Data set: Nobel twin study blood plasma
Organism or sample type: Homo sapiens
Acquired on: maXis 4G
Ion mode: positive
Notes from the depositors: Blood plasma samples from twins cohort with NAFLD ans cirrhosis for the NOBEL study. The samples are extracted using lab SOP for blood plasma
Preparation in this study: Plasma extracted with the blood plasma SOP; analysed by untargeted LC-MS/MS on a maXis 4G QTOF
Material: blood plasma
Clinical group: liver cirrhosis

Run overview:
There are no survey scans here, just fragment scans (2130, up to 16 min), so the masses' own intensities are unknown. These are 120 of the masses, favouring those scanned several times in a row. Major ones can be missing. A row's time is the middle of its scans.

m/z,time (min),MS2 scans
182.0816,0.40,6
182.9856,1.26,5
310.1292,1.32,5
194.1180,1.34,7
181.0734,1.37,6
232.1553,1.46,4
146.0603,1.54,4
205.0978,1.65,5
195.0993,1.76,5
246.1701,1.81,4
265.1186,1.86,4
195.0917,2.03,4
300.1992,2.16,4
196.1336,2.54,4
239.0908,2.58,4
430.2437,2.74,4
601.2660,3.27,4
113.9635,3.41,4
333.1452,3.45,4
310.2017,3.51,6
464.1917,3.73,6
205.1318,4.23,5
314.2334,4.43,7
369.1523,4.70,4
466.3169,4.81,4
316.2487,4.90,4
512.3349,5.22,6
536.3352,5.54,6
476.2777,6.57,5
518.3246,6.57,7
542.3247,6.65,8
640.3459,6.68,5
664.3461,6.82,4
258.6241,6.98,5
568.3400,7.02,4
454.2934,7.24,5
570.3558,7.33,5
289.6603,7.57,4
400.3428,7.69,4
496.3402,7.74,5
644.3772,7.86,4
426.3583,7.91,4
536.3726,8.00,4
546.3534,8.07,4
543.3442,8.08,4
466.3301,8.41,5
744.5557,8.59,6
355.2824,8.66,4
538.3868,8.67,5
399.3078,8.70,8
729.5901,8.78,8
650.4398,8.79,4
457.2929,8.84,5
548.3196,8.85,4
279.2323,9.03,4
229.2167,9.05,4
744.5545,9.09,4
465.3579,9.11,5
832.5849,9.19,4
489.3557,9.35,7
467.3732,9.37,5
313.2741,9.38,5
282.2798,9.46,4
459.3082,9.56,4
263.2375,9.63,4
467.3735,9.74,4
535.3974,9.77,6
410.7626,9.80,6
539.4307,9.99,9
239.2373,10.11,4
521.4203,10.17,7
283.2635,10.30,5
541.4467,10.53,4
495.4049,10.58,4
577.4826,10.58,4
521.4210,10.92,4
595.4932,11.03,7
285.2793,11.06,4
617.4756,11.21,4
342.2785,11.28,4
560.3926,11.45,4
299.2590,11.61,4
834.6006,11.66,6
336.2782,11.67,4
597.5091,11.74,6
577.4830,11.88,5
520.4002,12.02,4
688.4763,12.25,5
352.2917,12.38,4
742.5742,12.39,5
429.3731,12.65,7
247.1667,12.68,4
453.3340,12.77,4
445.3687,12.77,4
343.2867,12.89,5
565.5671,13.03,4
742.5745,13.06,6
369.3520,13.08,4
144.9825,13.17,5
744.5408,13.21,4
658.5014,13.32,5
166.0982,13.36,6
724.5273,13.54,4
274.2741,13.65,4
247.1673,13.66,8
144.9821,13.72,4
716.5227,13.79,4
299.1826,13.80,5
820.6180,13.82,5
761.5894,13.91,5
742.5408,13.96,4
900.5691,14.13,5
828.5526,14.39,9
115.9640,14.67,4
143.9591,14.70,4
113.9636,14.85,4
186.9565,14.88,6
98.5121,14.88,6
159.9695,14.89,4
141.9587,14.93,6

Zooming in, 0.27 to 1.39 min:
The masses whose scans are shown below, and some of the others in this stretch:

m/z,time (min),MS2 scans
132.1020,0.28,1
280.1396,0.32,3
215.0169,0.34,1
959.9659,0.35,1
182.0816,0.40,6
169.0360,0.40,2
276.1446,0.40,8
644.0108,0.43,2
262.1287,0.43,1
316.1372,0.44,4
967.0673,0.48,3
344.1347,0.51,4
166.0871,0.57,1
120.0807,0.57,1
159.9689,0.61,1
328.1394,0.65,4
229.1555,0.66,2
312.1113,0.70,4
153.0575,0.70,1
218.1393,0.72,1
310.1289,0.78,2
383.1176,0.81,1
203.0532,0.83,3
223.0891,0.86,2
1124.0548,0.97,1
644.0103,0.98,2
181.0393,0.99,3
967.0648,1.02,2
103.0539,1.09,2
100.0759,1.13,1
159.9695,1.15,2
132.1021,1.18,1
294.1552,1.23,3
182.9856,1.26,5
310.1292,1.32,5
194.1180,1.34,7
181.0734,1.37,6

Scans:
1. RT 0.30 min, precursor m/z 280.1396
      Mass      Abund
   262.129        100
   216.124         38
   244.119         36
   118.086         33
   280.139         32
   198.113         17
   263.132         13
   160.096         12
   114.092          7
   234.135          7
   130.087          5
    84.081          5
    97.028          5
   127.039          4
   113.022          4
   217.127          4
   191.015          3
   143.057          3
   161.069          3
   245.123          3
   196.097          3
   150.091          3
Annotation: Ion C11H22NO7+, likely [M+H]+ of C11H21NO7; structure open. Confidence 0.97. Class: Carboxylic acids and derivatives.
Peaks:
m/z 84.081 C5H10N+ loss of C6H12O7
m/z 97.028 C5H5O2+
m/z 114.092 C6H12NO+ loss of C5H10O6
m/z 118.086 C5H12NO2+ loss of C6H10O5
m/z 160.096 C7H14NO3+ loss of C4H8O4
m/z 198.113 C10H16NO3+
m/z 244.119 C11H18NO5+ loss of 2 H2O
m/z 262.129 C11H20NO6+ loss of H2O
m/z 280.139 C11H22NO7+ (precursor)
Ranked candidates for C11H21NO7 [M+H]+:
N-(1-Deoxy-1-fructosyl)valine, CC(C)C(NCC1(O)OC(CO)C(O)C1O)C(=O)O (15%)
CC(C)C(NCC(=O)C(O)C(O)C(O)CO)C(=O)O (8%)
N-(1-deoxy-fructopyranos-1-yl)-valine betaine, CC(C)C(NCC1(O)OCC(O)C(O)C1O)C(=O)O (7%)
other (70%)

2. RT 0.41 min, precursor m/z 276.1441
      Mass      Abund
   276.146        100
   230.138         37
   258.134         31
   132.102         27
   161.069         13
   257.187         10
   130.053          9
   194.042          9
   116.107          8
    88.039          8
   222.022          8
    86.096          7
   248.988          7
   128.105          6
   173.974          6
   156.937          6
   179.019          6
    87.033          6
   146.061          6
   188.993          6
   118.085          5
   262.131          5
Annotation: Composition C12H22NO6+; not identified further. Confidence 0.95.
Peaks:
m/z 86.096 C5H12N+ loss of C7H10O6
m/z 88.039 C3H6NO2+ loss of C9H16O4
m/z 116.107 C6H14NO+ loss of C6H8O5
m/z 132.102 C6H14NO2+ loss of C6H8O4
m/z 146.061 C9H8NO+
m/z 230.138 C11H20NO4+ loss of CH2O2
m/z 258.134 C12H20NO5+ loss of H2O
m/z 276.146 C12H22NO6+ (precursor)

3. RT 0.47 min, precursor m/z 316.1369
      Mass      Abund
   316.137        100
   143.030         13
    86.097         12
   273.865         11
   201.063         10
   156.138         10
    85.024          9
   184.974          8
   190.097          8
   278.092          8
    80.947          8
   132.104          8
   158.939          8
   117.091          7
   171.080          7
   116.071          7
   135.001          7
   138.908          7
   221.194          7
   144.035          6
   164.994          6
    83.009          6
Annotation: Ion formula probably C12H23NNaO7+. A better scan would help confirm this.

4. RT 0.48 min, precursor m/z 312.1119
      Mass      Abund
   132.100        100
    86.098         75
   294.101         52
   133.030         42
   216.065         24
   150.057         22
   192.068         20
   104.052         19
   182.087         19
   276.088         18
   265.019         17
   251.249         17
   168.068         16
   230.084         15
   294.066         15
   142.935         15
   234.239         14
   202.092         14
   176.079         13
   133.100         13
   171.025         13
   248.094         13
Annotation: Ion formula probably C11H22NO7S+. A better scan would help confirm this.

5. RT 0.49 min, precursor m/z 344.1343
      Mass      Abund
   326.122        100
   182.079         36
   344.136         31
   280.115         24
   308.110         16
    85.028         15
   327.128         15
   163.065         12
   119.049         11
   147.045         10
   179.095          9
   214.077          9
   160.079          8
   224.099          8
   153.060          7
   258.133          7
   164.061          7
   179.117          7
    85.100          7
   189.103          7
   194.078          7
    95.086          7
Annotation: Ion formula probably C15H22NO8+. Confidence 0.55.
Peaks:
m/z 85.028 C4H5O2+
m/z 95.086 C7H11+
m/z 119.049 C8H7O+
m/z 147.045 C9H7O2+ loss of C6H15NO6
m/z 258.133 C12H20NO5+ loss of C3H2O3
m/z 326.122 C15H20NO7+ loss of H2O
m/z 344.136 C15H22NO8+ (precursor)

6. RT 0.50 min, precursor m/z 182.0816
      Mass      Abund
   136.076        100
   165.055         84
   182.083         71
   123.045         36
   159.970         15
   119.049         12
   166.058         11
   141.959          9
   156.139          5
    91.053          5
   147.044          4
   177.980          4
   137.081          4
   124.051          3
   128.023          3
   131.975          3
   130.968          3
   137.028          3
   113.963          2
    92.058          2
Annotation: Best structure, with high confidence: Tyrosine, NC(Cc1ccc(O)cc1)C(=O)O (C9H11NO3, [M+H]+). Confidence 0.91. Class: Carboxylic acids and derivatives. A better scan would help confirm this.
Peaks:
m/z 119.049 C8H7O+ loss of CH5NO2
m/z 123.045 C7H7O2+ loss of C2H5NO
m/z 136.076 C8H10NO+ tyrosine immonium
m/z 147.044 C9H7O2+ loss of H2O + NH3
m/z 165.055 C9H9O3+ loss of NH3
m/z 182.083 C9H12NO3+ (precursor)
Ranked candidates for C9H11NO3 [M+H]+:
Tyrosine, NC(Cc1ccc(O)cc1)C(=O)O (91%)
other (9%)

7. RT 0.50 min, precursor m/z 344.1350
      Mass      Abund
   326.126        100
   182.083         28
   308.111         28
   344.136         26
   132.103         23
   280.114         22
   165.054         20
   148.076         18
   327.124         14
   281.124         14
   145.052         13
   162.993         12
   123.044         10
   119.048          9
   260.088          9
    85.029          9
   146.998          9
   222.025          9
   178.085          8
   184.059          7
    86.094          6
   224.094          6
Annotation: Composition C15H22NO8+; not identified further. A better scan would help confirm this.

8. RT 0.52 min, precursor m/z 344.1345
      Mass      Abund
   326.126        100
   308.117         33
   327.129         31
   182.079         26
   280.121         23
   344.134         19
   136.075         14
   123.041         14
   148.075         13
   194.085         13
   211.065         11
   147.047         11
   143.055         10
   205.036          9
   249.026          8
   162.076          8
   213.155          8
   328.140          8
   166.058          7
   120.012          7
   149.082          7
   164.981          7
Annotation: Ion formula probably C15H22NO8+.

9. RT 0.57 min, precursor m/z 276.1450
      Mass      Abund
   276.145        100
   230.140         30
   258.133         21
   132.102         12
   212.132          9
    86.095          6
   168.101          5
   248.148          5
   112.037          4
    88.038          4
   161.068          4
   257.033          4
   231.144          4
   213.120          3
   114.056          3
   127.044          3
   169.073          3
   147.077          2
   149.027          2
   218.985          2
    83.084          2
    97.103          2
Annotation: Ion formula probably C12H22NO6+. Confidence 0.80. Class: Carboxylic acids and derivatives.
Peaks:
m/z 114.056 C5H8NO2+ loss of C7H14O4
m/z 132.102 C6H14NO2+ loss of C6H8O4
m/z 168.101 C9H14NO2+ loss of C3H8O4
m/z 230.140 C11H20NO4+ loss of CH2O2
m/z 258.133 C12H20NO5+ loss of H2O
m/z 276.145 C12H22NO6+ (precursor)

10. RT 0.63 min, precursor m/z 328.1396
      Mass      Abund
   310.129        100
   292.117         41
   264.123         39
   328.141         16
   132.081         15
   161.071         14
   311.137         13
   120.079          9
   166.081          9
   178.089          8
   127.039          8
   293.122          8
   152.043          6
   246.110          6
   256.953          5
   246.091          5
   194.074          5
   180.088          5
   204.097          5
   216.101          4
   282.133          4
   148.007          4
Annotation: Ion C15H22NO7+, likely [M+H]+ of C15H21NO7; structure open. Confidence 0.76.
Peaks:
m/z 127.039 C6H7O3+
m/z 132.081 C9H10N+ loss of C6H12O7
m/z 216.101 C13H14NO2+
m/z 264.123 C14H18NO4+ loss of CH2O2 + H2O
m/z 282.133 C14H20NO5+ loss of CH2O2
m/z 292.117 C15H18NO5+ loss of 2 H2O
m/z 310.129 C15H20NO6+ loss of H2O
m/z 311.137 C15H21NO6+•
m/z 328.141 C15H22NO7+ (precursor)

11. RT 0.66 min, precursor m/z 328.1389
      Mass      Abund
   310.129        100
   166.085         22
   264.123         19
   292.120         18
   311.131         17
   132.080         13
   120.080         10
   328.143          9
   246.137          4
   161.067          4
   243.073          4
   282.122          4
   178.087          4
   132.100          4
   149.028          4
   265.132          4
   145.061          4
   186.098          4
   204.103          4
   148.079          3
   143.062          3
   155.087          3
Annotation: Composition C15H22NO7+; not identified further. A better scan would help confirm this. Confidence 0.96.
Peaks:
m/z 120.080 C8H10N+
m/z 132.080 C9H10N+ loss of C6H12O7
m/z 166.085 C9H12NO2+ loss of C6H10O5
m/z 264.123 C14H18NO4+ loss of CH2O2 + H2O
m/z 292.120 C15H18NO5+ loss of 2 H2O
m/z 310.129 C15H20NO6+ loss of H2O

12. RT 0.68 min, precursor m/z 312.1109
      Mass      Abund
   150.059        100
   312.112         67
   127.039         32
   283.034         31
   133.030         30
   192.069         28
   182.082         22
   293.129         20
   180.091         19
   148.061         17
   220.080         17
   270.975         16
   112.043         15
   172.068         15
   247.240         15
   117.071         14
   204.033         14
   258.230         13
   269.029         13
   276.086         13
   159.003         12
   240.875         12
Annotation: Ion formula probably C11H22NO7S+.

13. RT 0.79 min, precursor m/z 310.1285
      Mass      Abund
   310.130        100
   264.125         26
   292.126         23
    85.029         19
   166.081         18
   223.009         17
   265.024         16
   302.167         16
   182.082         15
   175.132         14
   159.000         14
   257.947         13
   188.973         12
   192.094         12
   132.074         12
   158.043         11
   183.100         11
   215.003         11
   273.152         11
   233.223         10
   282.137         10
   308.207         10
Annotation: Ion formula probably C15H20NO6+. This ion alone may not settle the call.

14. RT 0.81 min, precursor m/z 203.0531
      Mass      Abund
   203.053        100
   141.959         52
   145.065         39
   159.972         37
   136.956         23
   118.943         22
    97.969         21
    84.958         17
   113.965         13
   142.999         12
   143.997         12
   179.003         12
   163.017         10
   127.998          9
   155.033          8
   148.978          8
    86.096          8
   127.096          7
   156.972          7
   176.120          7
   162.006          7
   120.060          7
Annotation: Unassigned.

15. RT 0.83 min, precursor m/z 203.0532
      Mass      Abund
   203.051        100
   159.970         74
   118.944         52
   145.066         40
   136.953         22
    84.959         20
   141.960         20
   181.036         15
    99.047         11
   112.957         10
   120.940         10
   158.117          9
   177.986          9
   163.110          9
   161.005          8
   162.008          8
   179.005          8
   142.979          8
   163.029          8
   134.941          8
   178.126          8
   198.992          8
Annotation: Mass differences fit C3H6 to 161.005.

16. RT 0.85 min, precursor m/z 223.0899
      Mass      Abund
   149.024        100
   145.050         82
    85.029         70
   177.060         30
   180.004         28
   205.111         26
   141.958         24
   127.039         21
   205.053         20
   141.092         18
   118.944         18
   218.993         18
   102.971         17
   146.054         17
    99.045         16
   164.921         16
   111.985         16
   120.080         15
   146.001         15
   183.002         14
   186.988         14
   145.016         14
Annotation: Small ions: 120.080 C8H10N+. Commonly read as 120.080 (phenylalanine immonium), though other structures fit.

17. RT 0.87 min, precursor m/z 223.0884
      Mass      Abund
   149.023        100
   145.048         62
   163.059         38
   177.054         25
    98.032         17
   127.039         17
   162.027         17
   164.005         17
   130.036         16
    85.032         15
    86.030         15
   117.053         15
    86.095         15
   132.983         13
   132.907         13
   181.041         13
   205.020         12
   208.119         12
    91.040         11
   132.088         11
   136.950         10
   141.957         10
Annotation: Mass differences fit C3H6 to 181.041.

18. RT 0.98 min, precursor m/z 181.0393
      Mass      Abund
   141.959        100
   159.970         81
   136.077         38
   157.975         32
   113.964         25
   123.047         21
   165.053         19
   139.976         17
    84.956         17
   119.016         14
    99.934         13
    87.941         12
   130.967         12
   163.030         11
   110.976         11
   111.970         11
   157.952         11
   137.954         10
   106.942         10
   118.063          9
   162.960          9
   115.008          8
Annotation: Likely inorganic or metal-containing ion. Confidence 0.65.

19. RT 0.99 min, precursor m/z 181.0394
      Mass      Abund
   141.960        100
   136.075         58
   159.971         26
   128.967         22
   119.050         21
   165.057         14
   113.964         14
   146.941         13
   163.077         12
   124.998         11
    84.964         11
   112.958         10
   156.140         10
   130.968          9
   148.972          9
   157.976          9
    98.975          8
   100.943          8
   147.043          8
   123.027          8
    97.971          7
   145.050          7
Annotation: Likely inorganic or metal-containing ion. Confidence 0.65.

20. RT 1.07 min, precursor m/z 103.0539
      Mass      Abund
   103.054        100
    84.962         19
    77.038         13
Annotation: Ion formula probably C8H7+. A better scan would help confirm this.

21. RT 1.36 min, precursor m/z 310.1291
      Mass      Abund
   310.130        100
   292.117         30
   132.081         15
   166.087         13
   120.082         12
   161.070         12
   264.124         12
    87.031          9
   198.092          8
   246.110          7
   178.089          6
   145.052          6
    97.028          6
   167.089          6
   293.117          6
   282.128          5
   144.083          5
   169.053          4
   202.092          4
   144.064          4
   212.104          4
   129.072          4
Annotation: Composition C15H20NO6+; not identified further. Confidence 0.96.
Peaks:
m/z 97.028 C5H5O2+
m/z 132.081 C9H10N+ loss of C6H10O6
m/z 145.052 C9H7NO+•
m/z 169.053 C11H7NO+•
m/z 198.092 C13H12NO+
m/z 212.104 C11H16O4+•
m/z 264.124 C14H18NO4+ loss of CH2O2
m/z 292.117 C15H18NO5+ loss of H2O
m/z 310.130 C15H20NO6+ (precursor)

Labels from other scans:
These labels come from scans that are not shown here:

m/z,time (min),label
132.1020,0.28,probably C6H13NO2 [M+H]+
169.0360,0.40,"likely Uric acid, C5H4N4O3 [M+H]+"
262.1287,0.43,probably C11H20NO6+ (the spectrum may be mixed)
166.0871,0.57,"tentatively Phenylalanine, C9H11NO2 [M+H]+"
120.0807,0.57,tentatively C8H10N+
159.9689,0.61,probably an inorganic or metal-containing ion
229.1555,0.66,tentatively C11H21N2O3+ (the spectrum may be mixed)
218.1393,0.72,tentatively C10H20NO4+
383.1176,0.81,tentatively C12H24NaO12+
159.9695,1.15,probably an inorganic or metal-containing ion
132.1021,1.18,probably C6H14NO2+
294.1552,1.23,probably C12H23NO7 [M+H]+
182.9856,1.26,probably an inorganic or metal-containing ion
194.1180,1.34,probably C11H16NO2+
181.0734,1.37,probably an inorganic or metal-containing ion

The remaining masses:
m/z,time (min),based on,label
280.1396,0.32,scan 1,probably C11H21NO7 [M+H]+
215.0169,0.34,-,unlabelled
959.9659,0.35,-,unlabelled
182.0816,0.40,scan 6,"likely Tyrosine, C9H11NO3 [M+H]+"
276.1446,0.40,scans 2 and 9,C12H22NO6+
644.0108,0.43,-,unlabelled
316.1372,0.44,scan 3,tentatively C12H23NNaO7+
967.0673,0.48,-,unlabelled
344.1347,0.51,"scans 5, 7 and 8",tentatively C15H22NO8+
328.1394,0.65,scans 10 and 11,probably C15H21NO7 [M+H]+
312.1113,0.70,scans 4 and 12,tentatively C11H22NO7S+
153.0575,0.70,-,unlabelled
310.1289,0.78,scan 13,tentatively C15H20NO6+
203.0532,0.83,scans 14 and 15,unlabelled
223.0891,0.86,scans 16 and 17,unlabelled
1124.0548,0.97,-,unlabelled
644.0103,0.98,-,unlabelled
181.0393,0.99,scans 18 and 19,probably an inorganic or metal-containing ion
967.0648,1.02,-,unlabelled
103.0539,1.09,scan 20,tentatively C8H7+
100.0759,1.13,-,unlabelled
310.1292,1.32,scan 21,C15H20NO6+